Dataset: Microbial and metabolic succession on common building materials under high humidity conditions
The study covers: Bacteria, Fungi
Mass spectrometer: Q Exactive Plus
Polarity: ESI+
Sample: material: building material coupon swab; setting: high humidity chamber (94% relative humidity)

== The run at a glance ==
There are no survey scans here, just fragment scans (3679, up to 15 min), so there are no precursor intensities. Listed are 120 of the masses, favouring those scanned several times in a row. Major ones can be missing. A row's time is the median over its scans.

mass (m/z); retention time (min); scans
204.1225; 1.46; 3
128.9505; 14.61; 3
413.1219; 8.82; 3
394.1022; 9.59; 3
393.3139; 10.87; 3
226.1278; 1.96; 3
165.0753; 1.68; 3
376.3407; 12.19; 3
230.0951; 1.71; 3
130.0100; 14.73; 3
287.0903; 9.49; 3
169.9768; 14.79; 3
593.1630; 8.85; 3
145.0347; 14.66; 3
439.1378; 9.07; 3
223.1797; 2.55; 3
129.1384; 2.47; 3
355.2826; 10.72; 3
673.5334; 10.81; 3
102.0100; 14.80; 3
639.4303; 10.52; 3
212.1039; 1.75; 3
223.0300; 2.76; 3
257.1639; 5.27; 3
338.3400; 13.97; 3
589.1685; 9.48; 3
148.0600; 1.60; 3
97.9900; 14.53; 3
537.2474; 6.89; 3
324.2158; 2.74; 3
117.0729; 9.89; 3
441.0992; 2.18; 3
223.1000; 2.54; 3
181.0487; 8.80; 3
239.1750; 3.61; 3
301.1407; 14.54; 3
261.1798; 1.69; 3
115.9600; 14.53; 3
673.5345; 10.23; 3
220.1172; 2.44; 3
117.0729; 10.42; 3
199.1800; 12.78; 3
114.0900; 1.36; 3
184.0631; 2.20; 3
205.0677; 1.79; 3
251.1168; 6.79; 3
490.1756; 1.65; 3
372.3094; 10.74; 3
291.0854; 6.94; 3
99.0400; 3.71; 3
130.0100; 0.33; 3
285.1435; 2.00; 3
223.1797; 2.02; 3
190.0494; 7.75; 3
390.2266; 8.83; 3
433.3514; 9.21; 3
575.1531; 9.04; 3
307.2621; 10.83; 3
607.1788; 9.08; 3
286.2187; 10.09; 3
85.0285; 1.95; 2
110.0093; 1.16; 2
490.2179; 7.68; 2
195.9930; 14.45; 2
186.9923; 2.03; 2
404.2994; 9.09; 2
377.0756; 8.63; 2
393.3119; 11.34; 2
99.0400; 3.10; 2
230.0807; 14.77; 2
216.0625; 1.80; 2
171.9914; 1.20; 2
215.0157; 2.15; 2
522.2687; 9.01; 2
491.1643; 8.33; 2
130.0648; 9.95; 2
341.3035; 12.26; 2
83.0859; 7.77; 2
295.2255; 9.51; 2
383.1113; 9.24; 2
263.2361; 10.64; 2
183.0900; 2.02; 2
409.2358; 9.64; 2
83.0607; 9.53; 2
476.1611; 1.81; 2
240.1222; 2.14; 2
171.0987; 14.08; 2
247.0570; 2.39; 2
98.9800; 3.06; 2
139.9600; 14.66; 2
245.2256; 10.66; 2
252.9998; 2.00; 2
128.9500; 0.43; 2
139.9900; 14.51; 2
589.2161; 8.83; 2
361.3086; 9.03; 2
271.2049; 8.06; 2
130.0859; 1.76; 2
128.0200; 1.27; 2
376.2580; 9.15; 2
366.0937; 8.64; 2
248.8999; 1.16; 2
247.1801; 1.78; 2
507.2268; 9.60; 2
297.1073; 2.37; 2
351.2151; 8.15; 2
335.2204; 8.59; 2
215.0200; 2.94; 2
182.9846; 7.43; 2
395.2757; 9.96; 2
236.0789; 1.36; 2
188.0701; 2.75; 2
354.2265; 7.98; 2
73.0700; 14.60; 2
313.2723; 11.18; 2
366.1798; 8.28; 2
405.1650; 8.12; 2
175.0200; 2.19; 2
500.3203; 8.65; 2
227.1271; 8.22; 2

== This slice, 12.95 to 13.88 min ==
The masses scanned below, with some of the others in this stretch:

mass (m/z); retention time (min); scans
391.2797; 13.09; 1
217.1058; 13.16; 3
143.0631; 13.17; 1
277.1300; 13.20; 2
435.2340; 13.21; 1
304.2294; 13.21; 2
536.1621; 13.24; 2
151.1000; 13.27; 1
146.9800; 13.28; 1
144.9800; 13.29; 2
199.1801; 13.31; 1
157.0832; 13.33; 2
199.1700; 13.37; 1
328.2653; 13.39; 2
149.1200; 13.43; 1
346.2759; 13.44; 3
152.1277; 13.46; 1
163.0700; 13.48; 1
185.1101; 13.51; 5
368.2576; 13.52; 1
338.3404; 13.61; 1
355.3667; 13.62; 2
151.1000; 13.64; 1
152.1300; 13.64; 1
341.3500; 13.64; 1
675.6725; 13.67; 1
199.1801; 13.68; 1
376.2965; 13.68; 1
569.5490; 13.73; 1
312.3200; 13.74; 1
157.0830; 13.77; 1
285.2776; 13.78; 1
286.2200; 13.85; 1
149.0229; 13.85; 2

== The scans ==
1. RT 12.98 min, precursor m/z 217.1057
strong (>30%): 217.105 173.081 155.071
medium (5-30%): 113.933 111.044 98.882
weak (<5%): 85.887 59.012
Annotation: Ion formula probably C9H14N4NaO+. A better scan would help confirm this.

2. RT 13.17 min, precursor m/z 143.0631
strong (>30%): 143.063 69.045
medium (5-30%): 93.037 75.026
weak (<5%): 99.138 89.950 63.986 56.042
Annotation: C6H11N2S+; most likely C6H10N2S as [M+H]+. No structure assigned. A better scan would help confirm this. Confidence 0.80.
Peak assignments: 69.045 C3H5N2+ loss of C3H6S; 75.026 C3H7S+ loss of C3H4N2; 143.063 C6H11N2S+ (precursor)
Chance of each structure for C6H10N2S [M+H]+: 3-imidazol-1-ylpropane-1-thiol, SCCCn1ccnc1: 39%; not listed: 61%

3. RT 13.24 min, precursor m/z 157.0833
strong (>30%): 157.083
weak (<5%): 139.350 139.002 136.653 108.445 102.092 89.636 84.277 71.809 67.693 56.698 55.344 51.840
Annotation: Ion formula probably C6H14NaO3+. This ion alone may not settle the call.

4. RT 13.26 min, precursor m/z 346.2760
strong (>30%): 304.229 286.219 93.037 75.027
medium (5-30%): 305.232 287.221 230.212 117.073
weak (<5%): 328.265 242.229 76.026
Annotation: Tentative formulas, best first: C19H40NO2S+ 0.30. Neutral losses: C3H6 to 304.229.

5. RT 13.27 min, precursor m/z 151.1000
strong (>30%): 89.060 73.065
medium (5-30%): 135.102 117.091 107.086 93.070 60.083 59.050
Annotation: Fragments with one fitting formula: 93.070 C7H9+.

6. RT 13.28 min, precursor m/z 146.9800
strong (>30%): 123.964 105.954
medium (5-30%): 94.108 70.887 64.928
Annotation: Reads as inorganic or metal-containing ion. Confidence 0.65.

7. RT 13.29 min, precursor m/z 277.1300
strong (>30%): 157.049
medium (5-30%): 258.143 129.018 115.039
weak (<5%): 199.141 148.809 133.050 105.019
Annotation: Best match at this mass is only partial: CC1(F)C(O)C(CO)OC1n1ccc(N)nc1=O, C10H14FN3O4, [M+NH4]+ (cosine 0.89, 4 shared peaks). Fragments with one fitting formula: 115.039 C5H7O3+.

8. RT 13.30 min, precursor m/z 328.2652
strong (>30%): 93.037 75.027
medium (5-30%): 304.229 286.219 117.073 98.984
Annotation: Tentative formulas, best first: C19H38NOS+ 0.32. Neutral losses: C3H6 to 286.219.

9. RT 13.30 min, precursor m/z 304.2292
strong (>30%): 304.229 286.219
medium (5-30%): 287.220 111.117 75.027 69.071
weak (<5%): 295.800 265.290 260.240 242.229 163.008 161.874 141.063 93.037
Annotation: Tentative formulas, best first: C16H34NO2S+ 0.42. Neutral losses: H2O to 286.219. Fragments with one fitting formula: 111.117 C8H15+, 69.071 C5H9+.

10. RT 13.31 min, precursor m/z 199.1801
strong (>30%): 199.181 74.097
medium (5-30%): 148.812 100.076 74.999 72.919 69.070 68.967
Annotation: C11H23N2O+; most likely C11H22N2O as [M+H]+. No structure assigned. Confidence 0.92.
Peak assignments: 69.070 C5H9+; 74.097 C4H12N+; 100.076 C5H10NO+ loss of C6H13N; 199.181 C11H23N2O+ (precursor)
Chance of each structure for C11H22N2O [M+H]+: 3-cyclohexyl-1,1-diethylurea, CCN(CC)C(=O)NC1CCCCC1: 20%; not listed: 80%

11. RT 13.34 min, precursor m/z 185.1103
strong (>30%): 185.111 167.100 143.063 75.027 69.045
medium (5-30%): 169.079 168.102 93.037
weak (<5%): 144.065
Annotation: Neutral losses: H2O to 167.100, C3H6 to 143.063. Fragments with one fitting formula: 69.045 C3H5N2+.

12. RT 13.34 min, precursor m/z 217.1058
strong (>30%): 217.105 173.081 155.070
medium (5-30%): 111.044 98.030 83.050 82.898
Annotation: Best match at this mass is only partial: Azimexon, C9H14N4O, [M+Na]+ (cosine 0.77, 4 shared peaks). Tentative formulas, best first: C10H17O5+ 0.51. If right, neutral C10H16O5, [M+H]+. If C10H17O5+: assigned product ions: 173.081 C8H13O4+, 155.070 C8H11O3+, 111.044 C6H7O2+, 83.050 C5H7O+.

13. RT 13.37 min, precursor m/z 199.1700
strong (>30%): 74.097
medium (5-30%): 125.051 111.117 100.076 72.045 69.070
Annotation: Fragments with one fitting formula: 111.117 C8H15+, 69.070 C5H9+.

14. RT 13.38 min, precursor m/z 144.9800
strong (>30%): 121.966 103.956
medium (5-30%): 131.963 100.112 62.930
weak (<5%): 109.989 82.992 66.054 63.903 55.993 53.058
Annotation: Reads as inorganic or metal-containing ion. Confidence 0.80.

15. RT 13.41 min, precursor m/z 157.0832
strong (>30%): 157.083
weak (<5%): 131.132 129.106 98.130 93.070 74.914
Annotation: Composition C6H14NaO3+; not identified further. This ion alone may not settle the call.

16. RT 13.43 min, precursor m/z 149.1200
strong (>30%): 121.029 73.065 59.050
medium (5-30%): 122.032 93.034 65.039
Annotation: Unassigned.

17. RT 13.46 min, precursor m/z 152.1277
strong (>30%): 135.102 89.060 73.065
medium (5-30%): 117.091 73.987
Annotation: Likely 2-(2-Ethoxyethoxy)ethanol, CCOCCOCCO (C6H14O3, [M+NH4]+). Confidence 0.81.
Peak assignments: 73.065 C4H9O+ from *CCOCC; 89.060 C4H9O2+; 117.091 C6H13O2+ loss of H2O + NH3; 135.102 C6H15O3+ loss of NH3
Chance of each structure for C6H14O3 [M+NH4]+: 2-(2-Ethoxyethoxy)ethanol, CCOCCOCCO: 81%; not listed: 19%

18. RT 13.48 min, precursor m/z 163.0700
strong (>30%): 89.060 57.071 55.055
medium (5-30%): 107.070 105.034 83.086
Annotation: Fragments with one fitting formula: 107.070 C4H11O3+, 89.060 C4H9O2+. Commonly read as 89.060 (polyethylene glycol unit), though other structures fit.

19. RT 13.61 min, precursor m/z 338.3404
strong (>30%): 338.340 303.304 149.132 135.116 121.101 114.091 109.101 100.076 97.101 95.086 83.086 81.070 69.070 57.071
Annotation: Composition C22H44NO+; not identified further. Confidence 1.00. Class: Fatty Acyls. Possibly formed in the source.
Peak assignments: 57.071 C4H9+; 69.070 C5H9+; 81.070 C6H9+; 83.086 C6H11+; 95.086 C7H11+; 97.101 C7H13+; 100.076 C5H10NO+; 109.101 C8H13+; 114.091 C6H12NO+; 121.101 C9H13+; 135.116 C10H15+; 149.132 C11H17+; 303.304 C22H39+ loss of H2O + NH3; 338.340 C22H44NO+ (precursor)

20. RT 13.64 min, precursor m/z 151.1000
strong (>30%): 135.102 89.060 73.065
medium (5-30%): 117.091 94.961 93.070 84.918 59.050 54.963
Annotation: Fragments with one fitting formula: 93.070 C7H9+.

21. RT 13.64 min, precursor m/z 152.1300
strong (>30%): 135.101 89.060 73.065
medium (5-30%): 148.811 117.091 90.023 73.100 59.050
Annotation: Unassigned.

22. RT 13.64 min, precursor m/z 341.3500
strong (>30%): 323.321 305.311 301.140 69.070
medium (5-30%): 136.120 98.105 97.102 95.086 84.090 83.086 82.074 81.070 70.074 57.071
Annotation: Fragments with one fitting formula: 97.102 C7H13+, 95.086 C7H11+, 83.086 C6H11+, 81.070 C6H9+, 69.070 C5H9+, 57.071 C4H9+.

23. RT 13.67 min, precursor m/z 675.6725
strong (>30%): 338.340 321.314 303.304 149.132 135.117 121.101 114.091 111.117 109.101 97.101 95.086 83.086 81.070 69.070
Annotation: Composition C44H87N2O2+; not identified further. Confidence 0.99. Class: Fatty Acyls.
Peak assignments: 69.070 C5H9+; 81.070 C6H9+; 83.086 C6H11+; 95.086 C7H11+; 97.101 C7H13+; 109.101 C8H13+; 111.117 C8H15+; 114.091 C6H12NO+; 121.101 C9H13+; 135.117 C10H15+; 149.132 C11H17+; 303.304 C22H39+; 321.314 C22H41O+; 338.340 C22H44NO+

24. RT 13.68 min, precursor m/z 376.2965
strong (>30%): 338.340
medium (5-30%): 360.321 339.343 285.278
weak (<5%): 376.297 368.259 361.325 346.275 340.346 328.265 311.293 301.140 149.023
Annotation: Ion formula probably C22H43KNO+. This ion alone may not settle the call. Much of the strong signal is not assigned to this ion.

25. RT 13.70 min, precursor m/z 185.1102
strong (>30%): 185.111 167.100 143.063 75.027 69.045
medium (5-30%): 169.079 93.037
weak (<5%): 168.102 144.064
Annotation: Neutral losses: H2O to 167.100, C3H6 to 143.063. Fragments with one fitting formula: 69.045 C3H5N2+.

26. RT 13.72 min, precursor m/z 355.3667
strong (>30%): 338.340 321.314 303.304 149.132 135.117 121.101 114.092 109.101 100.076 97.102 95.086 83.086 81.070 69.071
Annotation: A weak lead: FA 22:1 amide, C22H43NO, [M+NH4]+. Confidence 0.60.
Peak assignments: 69.071 C5H9+; 81.070 C6H9+; 83.086 C6H11+; 95.086 C7H11+; 97.102 C7H13+; 100.076 C5H10NO+; 109.101 C8H13+; 114.092 C6H12NO+; 121.101 C9H13+; 135.117 C10H15+; 149.132 C11H17+; 338.340 C22H44NO+ loss of NH3

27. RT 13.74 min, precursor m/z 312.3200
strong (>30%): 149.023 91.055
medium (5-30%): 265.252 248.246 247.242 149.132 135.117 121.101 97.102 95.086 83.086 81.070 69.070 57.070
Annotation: Fragments with one fitting formula: 97.102 C7H13+, 95.086 C7H11+, 91.055 C7H7+, 83.086 C6H11+, 81.070 C6H9+, 69.070 C5H9+, 57.070 C4H9+. Commonly read as 91.055 (benzyl or tropylium), though other structures fit.

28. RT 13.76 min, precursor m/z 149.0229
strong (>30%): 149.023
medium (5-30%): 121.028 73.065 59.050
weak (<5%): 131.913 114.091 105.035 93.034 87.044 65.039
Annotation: Composition C8H5O3+; not identified further.

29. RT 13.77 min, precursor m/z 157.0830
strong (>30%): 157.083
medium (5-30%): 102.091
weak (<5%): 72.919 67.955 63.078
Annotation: Composition C6H14NaO3+; not identified further. This ion alone may not settle the call.

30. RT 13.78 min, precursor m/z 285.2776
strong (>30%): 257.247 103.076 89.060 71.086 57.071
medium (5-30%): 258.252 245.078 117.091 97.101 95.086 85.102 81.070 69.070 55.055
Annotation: A weak lead: FA 16:0 ethyl ester, C18H36O2, [M+H]+. Confidence 0.64.
Peak assignments: 55.055 C4H7+; 57.071 C4H9+; 69.070 C5H9+; 71.086 C5H11+; 81.070 C6H9+; 85.102 C6H13+; 95.086 C7H11+; 97.101 C7H13+; 103.076 C5H11O2+; 117.091 C6H13O2+; 257.247 C16H33O2+ loss of C2H4

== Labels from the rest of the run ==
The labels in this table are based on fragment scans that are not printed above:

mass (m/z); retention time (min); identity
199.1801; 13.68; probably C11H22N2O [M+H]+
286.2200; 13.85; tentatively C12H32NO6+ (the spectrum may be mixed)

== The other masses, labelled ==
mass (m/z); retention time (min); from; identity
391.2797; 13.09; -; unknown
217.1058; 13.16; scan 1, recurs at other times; tentatively C9H14N4NaO+ (perhaps background, or a peak's tail)
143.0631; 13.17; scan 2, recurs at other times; probably C6H10N2S [M+H]+ (perhaps background, or a peak's tail)
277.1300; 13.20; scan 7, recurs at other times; unknown (perhaps background, or a peak's tail)
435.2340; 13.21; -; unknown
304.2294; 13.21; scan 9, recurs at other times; unknown (perhaps background, or a peak's tail)
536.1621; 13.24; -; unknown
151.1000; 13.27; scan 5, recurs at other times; unknown (perhaps background, or a peak's tail)
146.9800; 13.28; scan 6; probably an inorganic or metal-containing ion
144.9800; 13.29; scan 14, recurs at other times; probably an inorganic or metal-containing ion (perhaps background, or a peak's tail)
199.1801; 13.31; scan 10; probably C11H22N2O [M+H]+
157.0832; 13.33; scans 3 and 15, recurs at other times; tentatively C6H14NaO3+ (perhaps background, or a peak's tail)
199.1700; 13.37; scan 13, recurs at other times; unknown (perhaps background, or a peak's tail)
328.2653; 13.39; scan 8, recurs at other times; unknown (perhaps background, or a peak's tail)
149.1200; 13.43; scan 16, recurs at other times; unknown (perhaps background, or a peak's tail)
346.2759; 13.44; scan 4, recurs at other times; unknown (perhaps background, or a peak's tail)
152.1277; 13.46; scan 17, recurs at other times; likely 2-(2-Ethoxyethoxy)ethanol, C6H14O3 [M+NH4]+, usually a lab contaminant (perhaps background, or a peak's tail)
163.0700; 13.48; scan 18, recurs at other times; unknown (perhaps background, or a peak's tail)
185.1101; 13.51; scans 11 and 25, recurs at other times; unknown (perhaps background, or a peak's tail)
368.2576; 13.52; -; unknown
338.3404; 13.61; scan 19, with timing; probably [M+H]+ of the molecule that gives 355.3667 (tentatively FA 22:1 amide), usually a lab contaminant
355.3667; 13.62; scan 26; tentatively FA 22:1 amide, C22H43NO [M+NH4]+, usually a lab contaminant
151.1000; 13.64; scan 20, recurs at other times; unknown (perhaps background, or a peak's tail)
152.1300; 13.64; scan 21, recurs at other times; unknown (perhaps background, or a peak's tail)
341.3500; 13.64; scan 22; unknown
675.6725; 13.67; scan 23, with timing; probably [2M+H]+ of the molecule that gives 355.3667 (tentatively FA 22:1 amide), usually a lab contaminant
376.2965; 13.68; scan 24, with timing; probably [M+K]+ of the molecule that gives 355.3667 (tentatively FA 22:1 amide), usually a lab contaminant
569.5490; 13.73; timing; probably [2M+H]+ of the molecule that gives 285.2776 (tentatively FA 16:0 ethyl ester)
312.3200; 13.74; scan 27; unknown
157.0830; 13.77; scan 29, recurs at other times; probably C6H14NaO3+ (perhaps background, or a peak's tail)
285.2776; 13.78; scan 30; tentatively FA 16:0 ethyl ester, C18H36O2 [M+H]+
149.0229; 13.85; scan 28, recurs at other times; probably C8H5O3+ (perhaps background, or a peak's tail)

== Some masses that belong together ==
- At 13.62 min, 4 masses probably come from one molecule, tentatively FA 22:1 amide (C22H43NO), usually a lab contaminant: 355.3667 [M+NH4]+, 338.3404 [M+H]+, 376.2965 [M+K]+ and 675.6725 [2M+H]+.
- At 13.78 min, 2 masses probably come from one molecule, tentatively FA 16:0 ethyl ester (C18H36O2): 285.2776 [M+H]+ and 569.5490 [2M+H]+.